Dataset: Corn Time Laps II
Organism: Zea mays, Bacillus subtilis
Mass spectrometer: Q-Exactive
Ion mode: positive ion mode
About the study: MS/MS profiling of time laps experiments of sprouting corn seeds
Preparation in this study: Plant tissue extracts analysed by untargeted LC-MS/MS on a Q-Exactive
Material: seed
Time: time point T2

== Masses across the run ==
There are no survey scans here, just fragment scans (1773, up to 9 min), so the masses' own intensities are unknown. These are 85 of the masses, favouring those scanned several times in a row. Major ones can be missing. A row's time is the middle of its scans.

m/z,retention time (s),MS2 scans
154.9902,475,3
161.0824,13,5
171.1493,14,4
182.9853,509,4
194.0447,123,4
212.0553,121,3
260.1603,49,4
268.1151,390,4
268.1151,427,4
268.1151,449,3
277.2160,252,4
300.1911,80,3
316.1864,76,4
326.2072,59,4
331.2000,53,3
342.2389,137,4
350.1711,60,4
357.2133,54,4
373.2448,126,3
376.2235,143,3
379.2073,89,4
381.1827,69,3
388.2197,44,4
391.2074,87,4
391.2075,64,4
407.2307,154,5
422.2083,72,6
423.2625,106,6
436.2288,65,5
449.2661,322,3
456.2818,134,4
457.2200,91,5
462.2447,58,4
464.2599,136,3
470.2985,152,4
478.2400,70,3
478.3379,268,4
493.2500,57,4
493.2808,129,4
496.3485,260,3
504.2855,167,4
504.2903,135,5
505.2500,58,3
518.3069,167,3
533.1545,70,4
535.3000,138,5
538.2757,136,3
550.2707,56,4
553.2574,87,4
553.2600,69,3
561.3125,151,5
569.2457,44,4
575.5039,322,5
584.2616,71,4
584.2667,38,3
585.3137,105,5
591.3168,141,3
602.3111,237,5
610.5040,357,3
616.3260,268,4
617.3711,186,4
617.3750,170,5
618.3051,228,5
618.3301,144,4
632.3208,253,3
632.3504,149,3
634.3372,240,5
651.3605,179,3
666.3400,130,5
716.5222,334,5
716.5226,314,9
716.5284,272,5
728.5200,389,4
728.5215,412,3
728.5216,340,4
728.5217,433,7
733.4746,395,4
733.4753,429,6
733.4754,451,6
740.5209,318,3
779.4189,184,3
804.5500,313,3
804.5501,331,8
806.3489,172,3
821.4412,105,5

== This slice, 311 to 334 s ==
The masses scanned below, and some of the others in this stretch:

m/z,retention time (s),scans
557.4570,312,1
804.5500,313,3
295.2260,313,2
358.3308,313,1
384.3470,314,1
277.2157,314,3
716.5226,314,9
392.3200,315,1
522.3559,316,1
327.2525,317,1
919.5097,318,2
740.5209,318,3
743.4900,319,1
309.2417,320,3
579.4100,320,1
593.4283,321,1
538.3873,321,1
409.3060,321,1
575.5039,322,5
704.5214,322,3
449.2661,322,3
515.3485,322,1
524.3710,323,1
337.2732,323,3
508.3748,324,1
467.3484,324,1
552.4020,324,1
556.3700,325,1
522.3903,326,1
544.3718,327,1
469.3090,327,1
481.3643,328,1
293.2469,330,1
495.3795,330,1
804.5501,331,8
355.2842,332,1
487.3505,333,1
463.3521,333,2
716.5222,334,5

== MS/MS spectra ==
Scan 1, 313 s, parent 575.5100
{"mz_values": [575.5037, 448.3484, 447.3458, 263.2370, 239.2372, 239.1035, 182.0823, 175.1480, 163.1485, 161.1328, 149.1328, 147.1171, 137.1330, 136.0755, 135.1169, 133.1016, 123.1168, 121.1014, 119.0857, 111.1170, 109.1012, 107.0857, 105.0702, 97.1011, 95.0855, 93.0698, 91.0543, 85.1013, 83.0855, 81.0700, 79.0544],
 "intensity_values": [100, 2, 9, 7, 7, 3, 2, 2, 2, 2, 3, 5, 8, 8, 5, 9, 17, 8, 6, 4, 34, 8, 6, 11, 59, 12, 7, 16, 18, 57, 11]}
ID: Small ions: 147.1171 C11H15+, 137.1330 C10H17+, 135.1169 C10H15+, 133.1016 C10H13+, 123.1168 C9H15+, 121.1014 C9H13+, 119.0857 C9H11+, 111.1170 C8H15+, 109.1012 C8H13+, 107.0857 C8H11+, 105.0702 C8H9+, 97.1011 C7H13+, 95.0855 C7H11+, 93.0698 C7H9+, 91.0543 C7H7+, 85.1013 C6H13+, 83.0855 C6H11+, 81.0700 C6H9+, 79.0544 C6H7+. No confident formula. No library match.

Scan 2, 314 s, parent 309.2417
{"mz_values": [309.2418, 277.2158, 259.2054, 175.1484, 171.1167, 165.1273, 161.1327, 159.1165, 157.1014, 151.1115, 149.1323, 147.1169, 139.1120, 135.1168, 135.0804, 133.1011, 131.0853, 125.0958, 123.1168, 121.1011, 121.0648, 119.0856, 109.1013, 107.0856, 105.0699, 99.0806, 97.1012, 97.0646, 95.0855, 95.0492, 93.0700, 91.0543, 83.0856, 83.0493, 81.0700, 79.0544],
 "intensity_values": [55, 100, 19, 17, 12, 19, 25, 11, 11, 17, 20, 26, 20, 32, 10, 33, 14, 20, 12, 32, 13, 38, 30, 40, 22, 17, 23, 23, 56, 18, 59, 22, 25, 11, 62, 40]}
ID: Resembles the [M+H-H2O]+ spectrum of FA 18:1;O methyl ester (m/z 295.2632); the precursor differs by +O -H2. That gives C19H33O3+. Treat the relationship as a lead only.
Assigned peaks: 79.0544 = C6H7+; 81.0700 = C6H9+; 83.0493 = C5H7O+; 83.0856 = C6H11+; 91.0543 = C7H7+; 93.0700 = C7H9+; 95.0492 = C6H7O+; 95.0855 = C7H11+; 97.0646 = C6H9O+; 97.1012 = C7H13+; 99.0806 = C6H11O+; 105.0699 = C8H9+; 107.0856 = C8H11+; 109.1013 = C8H13+; 119.0856 = C9H11+ loss of C10H22O3; 121.0648 = C8H9O+ loss of C11H24O2; 121.1011 = C9H13+ loss of C10H20O3; 123.1168 = C9H15+ loss of C10H18O3; 125.0958 = C8H13O+ loss of C11H20O2; 133.1011 = C10H13+ loss of C9H20O3; 135.0804 = C9H11O+ loss of C10H22O2; 135.1168 = C10H15+ loss of C9H18O3; 139.1120 = C9H15O+ loss of C10H18O2; 147.1169 = C11H15+ loss of C8H18O3; 149.1323 = C11H17+ loss of C8H16O3; 151.1115 = C10H15O+ loss of C9H18O2; 161.1327 = C12H17+ loss of C7H16O3; 165.1273 = C11H17O+ loss of C8H16O2; 175.1484 = C13H19+ loss of C6H14O3; 259.2054 = C18H27O+; 277.2158 = C18H29O2+ loss of CH4O; 309.2418 = C19H33O3+ precursor

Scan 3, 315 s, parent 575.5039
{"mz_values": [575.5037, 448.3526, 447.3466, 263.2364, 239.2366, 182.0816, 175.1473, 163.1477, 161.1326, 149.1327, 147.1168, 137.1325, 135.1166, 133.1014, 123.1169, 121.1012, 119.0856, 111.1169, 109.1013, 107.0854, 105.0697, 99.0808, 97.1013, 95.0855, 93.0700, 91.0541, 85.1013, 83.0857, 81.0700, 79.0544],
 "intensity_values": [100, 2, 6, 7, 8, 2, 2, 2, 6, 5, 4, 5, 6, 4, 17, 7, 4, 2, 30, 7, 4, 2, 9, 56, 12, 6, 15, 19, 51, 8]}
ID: Tentative formulas, best first: C37H67O4+, score 0.76. Assuming C37H67O4+: fragment formulas: 447.3466 C28H47O4+, 263.2364 C18H31O+, 239.2366 C16H31O+, 161.1326 C12H17+, 149.1327 C11H17+, 147.1168 C11H15+, 137.1325 C10H17+, 135.1166 C10H15+, 133.1014 C10H13+, 123.1169 C9H15+, 121.1012 C9H13+, 119.0856 C9H11+, 109.1013 C8H13+, 107.0854 C8H11+, 105.0697 C8H9+, 97.1013 C7H13+, 95.0855 C7H11+, 93.0700 C7H9+, 91.0541 C7H7+, 85.1013 C6H13+, 83.0857 C6H11+, 81.0700 C6H9+, 79.0544 C6H7+. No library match.

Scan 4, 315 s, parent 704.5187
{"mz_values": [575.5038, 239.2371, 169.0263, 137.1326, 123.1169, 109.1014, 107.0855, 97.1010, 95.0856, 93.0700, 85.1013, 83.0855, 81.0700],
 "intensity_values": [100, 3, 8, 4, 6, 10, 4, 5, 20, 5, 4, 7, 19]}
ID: Tentatively CCCCCC=CCC=CCCCCCCCC(=O)OC(COC(=O)CCCCCCCCCCCCCCC)COP(=O)(O)OC or a related isomer (C38H71O8P, [M+NH4]+). Likely class: Glycerophospholipids.
Assigned peaks: 81.0700 = C6H9+; 83.0855 = C6H11+; 85.1013 = C6H13+; 93.0700 = C7H9+; 95.0856 = C7H11+; 97.1010 = C7H13+; 109.1014 = C8H13+; 123.1169 = C9H15+; 169.0263 = C4H10O5P+; 575.5038 = C37H67O4+

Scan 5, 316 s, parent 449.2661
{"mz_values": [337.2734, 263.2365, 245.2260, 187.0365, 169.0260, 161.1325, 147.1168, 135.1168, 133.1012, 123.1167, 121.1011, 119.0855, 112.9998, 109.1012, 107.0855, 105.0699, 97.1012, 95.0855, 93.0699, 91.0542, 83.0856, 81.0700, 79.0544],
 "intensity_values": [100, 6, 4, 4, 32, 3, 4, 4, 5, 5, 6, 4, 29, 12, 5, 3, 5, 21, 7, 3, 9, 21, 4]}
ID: Likely formula C22H41O7P ([M+H]+, ion C22H42O7P+). Likely class: Glycerophospholipids.
Ranked candidates for C22H41O7P [M+H]+: CCCCCC=CCC=CCCCCCCCC(=O)OCC(O)COP(=O)(O)OC, p=0.44; CCCCCC=CCC=CCCCCCCCC(=O)OC(CO)COP(=O)(O)OC (in silico), p=0.05; something else, p=0.51
Assigned peaks: 79.0544 = C6H7+; 81.0700 = C6H9+; 83.0856 = C6H11+; 93.0699 = C7H9+; 95.0855 = C7H11+; 97.1012 = C7H13+; 107.0855 = C8H11+; 109.1012 = C8H13+; 112.9998 = CH6O4P+; 121.1011 = C9H13+; 123.1167 = C9H15+; 133.1012 = C10H13+; 169.0260 = C4H10O5P+; 187.0365 = C4H12O6P+; 263.2365 = C18H31O+ loss of C4H11O6P; 337.2734 = C21H37O3+ loss of CH5O4P

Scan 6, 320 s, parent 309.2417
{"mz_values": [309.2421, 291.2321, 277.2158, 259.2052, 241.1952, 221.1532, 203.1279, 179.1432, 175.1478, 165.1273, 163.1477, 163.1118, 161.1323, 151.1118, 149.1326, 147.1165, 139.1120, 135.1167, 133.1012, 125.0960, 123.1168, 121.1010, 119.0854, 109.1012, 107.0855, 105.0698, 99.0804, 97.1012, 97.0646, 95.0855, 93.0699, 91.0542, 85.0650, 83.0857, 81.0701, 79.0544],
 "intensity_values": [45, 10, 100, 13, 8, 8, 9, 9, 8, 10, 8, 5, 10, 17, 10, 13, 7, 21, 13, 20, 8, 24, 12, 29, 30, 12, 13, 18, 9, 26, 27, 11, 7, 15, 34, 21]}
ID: The ion is C19H33O3+. Likely class: Fatty Acyls.
Assigned peaks: 79.0544 = C6H7+; 81.0701 = C6H9+; 83.0857 = C6H11+; 85.0650 = C5H9O+; 91.0542 = C7H7+; 93.0699 = C7H9+; 95.0855 = C7H11+; 97.0646 = C6H9O+; 97.1012 = C7H13+; 99.0804 = C6H11O+; 105.0698 = C8H9+; 107.0855 = C8H11+; 109.1012 = C8H13+; 119.0854 = C9H11+ loss of C10H22O3; 121.1010 = C9H13+ loss of C10H20O3; 123.1168 = C9H15+ loss of C10H18O3; 125.0960 = C8H13O+ loss of C11H20O2; 133.1012 = C10H13+ loss of C9H20O3; 135.1167 = C10H15+ loss of C9H18O3; 139.1120 = C9H15O+ loss of C10H18O2; 147.1165 = C11H15+ loss of C8H18O3; 149.1326 = C11H17+ loss of C8H16O3; 151.1118 = C10H15O+ loss of C9H18O2; 161.1323 = C12H17+ loss of C7H16O3; 163.1118 = C11H15O+ loss of C8H18O2; 163.1477 = C12H19+ loss of C7H14O3; 165.1273 = C11H17O+ loss of C8H16O2; 175.1478 = C13H19+ loss of C6H14O3; 179.1432 = C12H19O+ loss of C7H14O2; 221.1532 = C14H21O2+ loss of C5H12O; 241.1952 = C18H25+; 259.2052 = C18H27O+; 277.2158 = C18H29O2+ loss of CH4O; 291.2321 = C19H31O2+ loss of H2O; 309.2421 = C19H33O3+ precursor

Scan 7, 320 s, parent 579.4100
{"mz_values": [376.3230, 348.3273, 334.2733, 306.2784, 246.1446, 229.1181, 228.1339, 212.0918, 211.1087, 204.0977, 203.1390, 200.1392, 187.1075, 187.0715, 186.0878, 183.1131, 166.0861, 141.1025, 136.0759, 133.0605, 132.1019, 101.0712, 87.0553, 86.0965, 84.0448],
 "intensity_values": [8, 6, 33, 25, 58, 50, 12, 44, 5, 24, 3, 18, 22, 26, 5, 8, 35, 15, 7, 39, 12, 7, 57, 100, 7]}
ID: Tentative composition C31H55N4O6+. This ion alone may not settle the call.
Assigned peaks: 84.0448 = C4H6NO+; 86.0965 = C5H12N+; 87.0553 = C3H7N2O+; 101.0712 = C4H9N2O+; 132.1019 = C6H14NO2+; 133.0605 = C4H9N2O3+; 136.0759 = C8H10NO+; 141.1025 = C7H13N2O+; 166.0861 = C9H12NO2+; 183.1131 = C9H15N2O2+; 186.0878 = C7H12N3O3+; 187.0715 = C7H11N2O4+; 187.1075 = C8H15N2O3+; 200.1392 = C9H18N3O2+; 204.0977 = C7H14N3O4+; 211.1087 = C10H15N2O3+; 212.0918 = C10H14NO4+; 228.1339 = C10H18N3O3+; 229.1181 = C10H17N2O4+; 246.1446 = C10H20N3O4+; 306.2784 = C20H36NO+; 334.2733 = C21H36NO2+; 348.3273 = C23H42NO+; 376.3230 = C24H42NO2+

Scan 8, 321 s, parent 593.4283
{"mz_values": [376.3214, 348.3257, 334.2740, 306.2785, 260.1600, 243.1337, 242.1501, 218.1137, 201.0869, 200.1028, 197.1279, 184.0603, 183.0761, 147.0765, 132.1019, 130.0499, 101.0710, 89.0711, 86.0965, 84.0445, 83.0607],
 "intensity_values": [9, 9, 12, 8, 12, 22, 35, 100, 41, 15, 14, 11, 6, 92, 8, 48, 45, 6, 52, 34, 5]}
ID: Tentative composition C32H57N4O6+.
Assigned peaks: 83.0607 = C4H7N2+; 84.0445 = C4H6NO+; 86.0965 = C5H12N+; 89.0711 = C3H9N2O+; 101.0710 = C4H9N2O+; 130.0499 = C5H8NO3+; 132.1019 = C6H14NO2+; 147.0765 = C5H11N2O3+; 183.0761 = C8H11N2O3+; 184.0603 = C8H10NO4+; 197.1279 = C10H17N2O2+; 200.1028 = C8H14N3O3+; 201.0869 = C8H13N2O4+; 218.1137 = C8H16N3O4+; 242.1501 = C11H20N3O3+; 243.1337 = C11H19N2O4+; 260.1600 = C11H22N3O4+; 306.2785 = C20H36NO+; 334.2740 = C21H36NO2+; 348.3257 = C23H42NO+; 376.3214 = C24H42NO2+

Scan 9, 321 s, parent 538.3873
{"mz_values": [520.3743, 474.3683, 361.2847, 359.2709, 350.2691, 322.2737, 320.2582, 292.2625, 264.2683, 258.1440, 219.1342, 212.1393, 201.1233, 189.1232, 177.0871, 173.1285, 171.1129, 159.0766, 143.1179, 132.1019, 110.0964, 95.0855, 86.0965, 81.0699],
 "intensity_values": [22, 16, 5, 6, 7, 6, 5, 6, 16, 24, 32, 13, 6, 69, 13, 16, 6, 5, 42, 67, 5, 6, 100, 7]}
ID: Likely formula C29H51N3O6 ([M+H]+, ion C29H52N3O6+).
Assigned peaks: 81.0699 = C6H9+; 86.0965 = C5H12N+; 95.0855 = C7H11+; 110.0964 = C7H12N+; 132.1019 = C6H14NO2+; 143.1179 = C7H15N2O+; 159.0766 = C6H11N2O3+; 171.1129 = C8H15N2O2+; 173.1285 = C8H17N2O2+; 177.0871 = C6H13N2O4+; 189.1232 = C8H17N2O3+; 201.1233 = C9H17N2O3+; 212.1393 = C10H18N3O2+; 219.1342 = C9H19N2O4+; 258.1440 = C11H20N3O4+; 264.2683 = C18H34N+; 292.2625 = C19H34NO+; 320.2582 = C20H34NO2+; 322.2737 = C20H36NO2+; 350.2691 = C21H36NO3+ loss of C8H16N2O3; 359.2709 = C22H35N2O2+ loss of C7H17NO4; 361.2847 = C22H37N2O2+ loss of C7H15NO4; 474.3683 = C28H48N3O3+ loss of CH2O2 + H2O; 520.3743 = C29H50N3O5+ loss of H2O

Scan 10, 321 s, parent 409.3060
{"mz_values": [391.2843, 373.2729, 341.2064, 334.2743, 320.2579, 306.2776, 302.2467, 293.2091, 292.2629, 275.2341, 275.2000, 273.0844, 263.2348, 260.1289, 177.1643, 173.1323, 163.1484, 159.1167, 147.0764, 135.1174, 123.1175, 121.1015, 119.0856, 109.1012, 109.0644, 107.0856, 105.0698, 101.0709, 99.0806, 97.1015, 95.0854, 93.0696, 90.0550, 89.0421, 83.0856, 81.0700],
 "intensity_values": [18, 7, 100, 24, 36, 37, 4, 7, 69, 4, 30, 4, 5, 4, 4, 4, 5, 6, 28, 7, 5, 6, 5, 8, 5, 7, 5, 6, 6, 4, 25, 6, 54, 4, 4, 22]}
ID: Likely formula C23H40N2O4 ([M+H]+, ion C23H41N2O4+). Likely class: Carboxylic acids and derivatives.
Assigned peaks: 81.0700 = C6H9+; 83.0856 = C6H11+; 90.0550 = C3H8NO2+; 93.0696 = C7H9+; 95.0854 = C7H11+; 97.1015 = C7H13+; 99.0806 = C6H11O+; 101.0709 = C4H9N2O+; 105.0698 = C8H9+; 107.0856 = C8H11+; 109.0644 = C7H9O+; 109.1012 = C8H13+; 119.0856 = C9H11+; 121.1015 = C9H13+; 123.1175 = C9H15+; 135.1174 = C10H15+; 147.0764 = C5H11N2O3+; 159.1167 = C12H15+; 163.1484 = C12H19+; 173.1323 = C13H17+; 177.1643 = C13H21+; 275.2000 = C18H27O2+ loss of C5H14N2O2; 275.2341 = C14H31N2O3+ loss of C9H10O; 292.2629 = C19H34NO+ loss of C4H7NO3; 306.2776 = C20H36NO+ loss of C3H5NO3; 320.2579 = C20H34NO2+ loss of C3H7NO2; 334.2743 = C21H36NO2+ loss of C2H5NO2

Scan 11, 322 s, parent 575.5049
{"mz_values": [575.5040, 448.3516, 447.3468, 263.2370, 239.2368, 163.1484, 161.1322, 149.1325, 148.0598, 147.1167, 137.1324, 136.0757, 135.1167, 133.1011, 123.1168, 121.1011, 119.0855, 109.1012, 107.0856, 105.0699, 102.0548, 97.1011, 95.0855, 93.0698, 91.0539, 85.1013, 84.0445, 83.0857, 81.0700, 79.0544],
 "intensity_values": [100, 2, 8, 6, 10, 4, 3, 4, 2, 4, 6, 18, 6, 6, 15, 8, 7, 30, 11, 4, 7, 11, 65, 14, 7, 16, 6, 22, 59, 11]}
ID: Likely formula C37H68O5 ([M+H-H2O]+, ion C37H67O4+). Likely class: Glycerolipids.
Assigned peaks: 79.0544 = C6H7+; 81.0700 = C6H9+; 83.0857 = C6H11+; 85.1013 = C6H13+; 91.0539 = C7H7+; 93.0698 = C7H9+; 95.0855 = C7H11+; 97.1011 = C7H13+; 105.0699 = C8H9+; 107.0856 = C8H11+; 109.1012 = C8H13+; 119.0855 = C9H11+; 121.1011 = C9H13+; 123.1168 = C9H15+; 133.1011 = C10H13+; 135.1167 = C10H15+; 137.1324 = C10H17+; 147.1167 = C11H15+; 149.1325 = C11H17+; 161.1322 = C12H17+; 163.1484 = C12H19+; 239.2368 = C16H31O+; 263.2370 = C18H31O+; 447.3468 = C28H47O4+ loss of C9H20; 575.5040 = C37H67O4+ precursor

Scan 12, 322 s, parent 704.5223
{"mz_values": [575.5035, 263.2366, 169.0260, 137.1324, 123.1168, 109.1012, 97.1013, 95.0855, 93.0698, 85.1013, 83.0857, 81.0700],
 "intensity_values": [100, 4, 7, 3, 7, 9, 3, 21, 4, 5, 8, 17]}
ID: The ion is C38H75NO8P+. Likely class: Glycerophospholipids.
Assigned peaks: 81.0700 = C6H9+; 83.0857 = C6H11+; 85.1013 = C6H13+; 93.0698 = C7H9+; 95.0855 = C7H11+; 109.1012 = C8H13+; 123.1168 = C9H15+; 169.0260 = C4H10O5P+; 575.5035 = C37H67O4+

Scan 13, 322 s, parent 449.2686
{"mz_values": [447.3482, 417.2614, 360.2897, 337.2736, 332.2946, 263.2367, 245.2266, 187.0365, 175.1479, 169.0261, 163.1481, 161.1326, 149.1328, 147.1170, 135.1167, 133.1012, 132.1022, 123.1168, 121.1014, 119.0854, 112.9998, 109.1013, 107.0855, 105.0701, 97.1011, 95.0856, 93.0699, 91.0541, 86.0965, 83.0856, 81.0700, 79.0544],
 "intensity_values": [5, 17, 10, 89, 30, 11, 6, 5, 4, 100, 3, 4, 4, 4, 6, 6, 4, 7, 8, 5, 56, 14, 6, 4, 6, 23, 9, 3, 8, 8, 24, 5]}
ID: Tentatively CCCCCC=CCC=CCCCCCCCC(=O)OCC(O)COP(=O)(O)OC or a related isomer (C22H41O7P, [M+H]+). Likely class: Glycerophospholipids. A better scan would help confirm this.
Ranked candidates for C22H41O7P [M+H]+: CCCCCC=CCC=CCCCCCCCC(=O)OCC(O)COP(=O)(O)OC, p=0.36; CCCCCC=CCC=CCCCCCCCC(=O)OC(CO)COP(=O)(O)OC (in silico), p=0.04; something else, p=0.60
Assigned peaks: 79.0544 = C6H7+; 81.0700 = C6H9+; 83.0856 = C6H11+; 93.0699 = C7H9+; 95.0856 = C7H11+; 97.1011 = C7H13+; 107.0855 = C8H11+; 109.1013 = C8H13+; 112.9998 = CH6O4P+; 119.0854 = C9H11+; 121.1014 = C9H13+; 123.1168 = C9H15+; 133.1012 = C10H13+; 135.1167 = C10H15+; 161.1326 = C12H17+; 169.0261 = C4H10O5P+; 187.0365 = C4H12O6P+; 245.2266 = C18H29+; 263.2367 = C18H31O+ loss of C4H11O6P; 337.2736 = C21H37O3+ loss of CH5O4P

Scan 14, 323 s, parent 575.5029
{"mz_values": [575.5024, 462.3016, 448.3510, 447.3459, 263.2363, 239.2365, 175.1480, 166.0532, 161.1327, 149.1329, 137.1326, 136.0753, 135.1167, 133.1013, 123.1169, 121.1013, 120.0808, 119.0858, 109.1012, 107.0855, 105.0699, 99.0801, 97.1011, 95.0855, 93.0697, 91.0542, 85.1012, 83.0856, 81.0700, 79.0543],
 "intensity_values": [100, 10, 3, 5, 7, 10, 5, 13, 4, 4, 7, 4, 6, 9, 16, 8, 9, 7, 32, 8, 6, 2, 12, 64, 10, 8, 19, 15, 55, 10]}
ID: Tentative formulas, best first: C37H67O4+, score 0.57. Assuming C37H67O4+: fragments: 447.3459 C28H47O4+, 263.2363 C18H31O+, 239.2365 C16H31O+, 175.1480 C13H19+, 161.1327 C12H17+, 149.1329 C11H17+, 137.1326 C10H17+, 135.1167 C10H15+, 133.1013 C10H13+, 123.1169 C9H15+, 121.1013 C9H13+, 119.0858 C9H11+, 109.1012 C8H13+, 107.0855 C8H11+, 105.0699 C8H9+, 97.1011 C7H13+, 95.0855 C7H11+, 93.0697 C7H9+, 91.0542 C7H7+, 85.1012 C6H13+, 83.0856 C6H11+, 81.0700 C6H9+, 79.0543 C6H7+. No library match.

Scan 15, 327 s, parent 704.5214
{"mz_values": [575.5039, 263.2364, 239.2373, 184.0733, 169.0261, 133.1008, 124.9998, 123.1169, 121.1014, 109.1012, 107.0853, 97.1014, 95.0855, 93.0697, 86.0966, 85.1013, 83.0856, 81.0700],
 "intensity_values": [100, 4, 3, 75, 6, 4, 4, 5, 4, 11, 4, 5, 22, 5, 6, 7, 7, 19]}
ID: Tentative composition C38H75NO8P+. A better scan would help confirm this.
Assigned peaks: 81.0700 = C6H9+; 83.0856 = C6H11+; 85.1013 = C6H13+; 93.0697 = C7H9+; 95.0855 = C7H11+; 97.1014 = C7H13+; 109.1012 = C8H13+; 121.1014 = C9H13+; 123.1169 = C9H15+; 169.0261 = C4H10O5P+; 184.0733 = C5H15NO4P+; 575.5039 = C37H67O4+

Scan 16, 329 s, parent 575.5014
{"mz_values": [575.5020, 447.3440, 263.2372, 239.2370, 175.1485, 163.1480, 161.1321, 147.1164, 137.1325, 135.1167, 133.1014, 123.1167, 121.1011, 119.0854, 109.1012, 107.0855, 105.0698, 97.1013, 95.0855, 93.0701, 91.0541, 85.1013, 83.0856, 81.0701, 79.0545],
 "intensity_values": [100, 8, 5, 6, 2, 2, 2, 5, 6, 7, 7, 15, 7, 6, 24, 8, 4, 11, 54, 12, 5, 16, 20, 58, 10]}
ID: Tentative formulas, best first: C37H67O4+, score 0.72. Assuming C37H67O4+: fragments: 263.2372 C18H31O+, 239.2370 C16H31O+, 147.1164 C11H15+, 137.1325 C10H17+, 135.1167 C10H15+, 133.1014 C10H13+, 123.1167 C9H15+, 121.1011 C9H13+, 119.0854 C9H11+, 109.1012 C8H13+, 107.0855 C8H11+, 105.0698 C8H9+, 97.1013 C7H13+, 95.0855 C7H11+, 93.0701 C7H9+, 91.0541 C7H7+, 85.1013 C6H13+, 83.0856 C6H11+, 81.0701 C6H9+, 79.0545 C6H7+. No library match.

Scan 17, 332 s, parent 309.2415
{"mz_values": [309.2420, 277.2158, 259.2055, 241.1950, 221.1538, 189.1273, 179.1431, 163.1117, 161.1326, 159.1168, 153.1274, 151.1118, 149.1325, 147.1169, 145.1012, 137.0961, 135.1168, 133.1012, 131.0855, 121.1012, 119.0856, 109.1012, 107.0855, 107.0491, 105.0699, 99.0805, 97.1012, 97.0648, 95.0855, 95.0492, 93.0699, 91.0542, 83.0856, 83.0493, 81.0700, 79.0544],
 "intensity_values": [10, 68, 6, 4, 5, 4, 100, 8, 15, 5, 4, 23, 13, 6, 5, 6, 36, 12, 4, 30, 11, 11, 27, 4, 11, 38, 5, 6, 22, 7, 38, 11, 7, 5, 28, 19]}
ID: The ion is C19H33O3+. Likely class: Fatty Acyls.
Assigned peaks: 79.0544 = C6H7+; 81.0700 = C6H9+; 83.0493 = C5H7O+; 83.0856 = C6H11+; 91.0542 = C7H7+; 93.0699 = C7H9+; 95.0492 = C6H7O+; 95.0855 = C7H11+; 97.0648 = C6H9O+; 97.1012 = C7H13+; 99.0805 = C6H11O+; 105.0699 = C8H9+; 107.0491 = C7H7O+; 107.0855 = C8H11+; 109.1012 = C8H13+; 119.0856 = C9H11+ loss of C10H22O3; 121.1012 = C9H13+ loss of C10H20O3; 131.0855 = C10H11+; 133.1012 = C10H13+ loss of C9H20O3; 135.1168 = C10H15+ loss of C9H18O3; 137.0961 = C9H13O+ loss of C10H20O2; 145.1012 = C11H13+; 147.1169 = C11H15+ loss of C8H18O3; 149.1325 = C11H17+ loss of C8H16O3; 151.1118 = C10H15O+ loss of C9H18O2; 153.1274 = C10H17O+ loss of C9H16O2; 159.1168 = C12H15+; 161.1326 = C12H17+ loss of C7H16O3; 163.1117 = C11H15O+ loss of C8H18O2; 179.1431 = C12H19O+ loss of C7H14O2; 221.1538 = C14H21O2+ loss of C5H12O; 259.2055 = C18H27O+; 277.2158 = C18H29O2+ loss of CH4O; 309.2420 = C19H33O3+ precursor

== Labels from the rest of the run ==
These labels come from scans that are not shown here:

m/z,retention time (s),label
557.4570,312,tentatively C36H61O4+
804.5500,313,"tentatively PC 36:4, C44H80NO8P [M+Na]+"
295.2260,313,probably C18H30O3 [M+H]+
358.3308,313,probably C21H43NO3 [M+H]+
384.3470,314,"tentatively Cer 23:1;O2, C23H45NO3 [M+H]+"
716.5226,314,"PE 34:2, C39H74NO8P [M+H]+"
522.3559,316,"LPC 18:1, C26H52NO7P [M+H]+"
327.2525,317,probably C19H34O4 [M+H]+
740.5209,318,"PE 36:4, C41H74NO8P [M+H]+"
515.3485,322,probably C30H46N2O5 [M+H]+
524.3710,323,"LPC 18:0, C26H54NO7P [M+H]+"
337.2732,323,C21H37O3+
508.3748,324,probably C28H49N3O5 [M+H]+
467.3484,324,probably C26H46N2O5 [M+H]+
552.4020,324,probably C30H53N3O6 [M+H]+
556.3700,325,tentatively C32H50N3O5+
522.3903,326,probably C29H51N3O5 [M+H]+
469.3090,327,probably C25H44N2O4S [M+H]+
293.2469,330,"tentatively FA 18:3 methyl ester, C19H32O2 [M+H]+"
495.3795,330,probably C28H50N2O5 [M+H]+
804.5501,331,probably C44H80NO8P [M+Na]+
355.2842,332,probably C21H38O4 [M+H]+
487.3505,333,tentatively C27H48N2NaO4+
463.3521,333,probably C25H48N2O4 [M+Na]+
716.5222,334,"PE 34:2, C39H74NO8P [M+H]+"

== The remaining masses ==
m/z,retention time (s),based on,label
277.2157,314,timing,probably [M+H-H2O]+ of the molecule that gives 295.2260 (C18H30O3)
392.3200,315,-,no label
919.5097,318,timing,probably [2M+Na]+ of the molecule that gives 449.2661 (tentatively CCCCCC=CCC=CCCCCCCCC(=O)OCC(O)COP(=O)(O)OC or an isomer)
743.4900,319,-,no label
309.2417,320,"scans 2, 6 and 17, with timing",probably [M+H-H2O]+ of the molecule that gives 327.2525 (C19H34O4)
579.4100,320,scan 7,tentatively C31H55N4O6+
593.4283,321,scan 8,tentatively C32H57N4O6+
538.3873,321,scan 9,probably C29H51N3O6 [M+H]+
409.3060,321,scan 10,probably C23H40N2O4 [M+H]+
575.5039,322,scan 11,probably C37H68O5 [M+H-H2O]+
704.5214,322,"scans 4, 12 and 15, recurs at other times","tentatively CCCCCC=CCC=CCCCCCCCC(=O)OC(COC(=O)CCCCCCCCCCCCCCC)COP(=O)(O)OC or an isomer, C38H71O8P [M+NH4]+ (perhaps background, or a peak's tail)"
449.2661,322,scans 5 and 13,"tentatively CCCCCC=CCC=CCCCCCCCC(=O)OCC(O)COP(=O)(O)OC or an isomer, C22H41O7P [M+H]+"
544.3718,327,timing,probably [M+Na]+ of the molecule that gives 522.3903 (C29H51N3O5)
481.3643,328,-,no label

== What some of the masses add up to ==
- At 313 s, 2 masses probably come from one molecule, C18H30O3: 295.2260 [M+H]+ and 277.2157 [M+H-H2O]+.
- At 317 s, 2 masses probably come from one molecule, C19H34O4: 327.2525 [M+H]+ and 309.2417 [M+H-H2O]+.
- At 322 s, 2 masses probably come from one molecule, tentatively CCCCCC=CCC=CCCCCCCCC(=O)OCC(O)COP(=O)(O)OC or an isomer (C22H41O7P): 449.2661 [M+H]+ and 919.5097 [2M+Na]+.
- At 326 s, 2 masses probably come from one molecule, C29H51N3O5: 522.3903 [M+H]+ and 544.3718 [M+Na]+.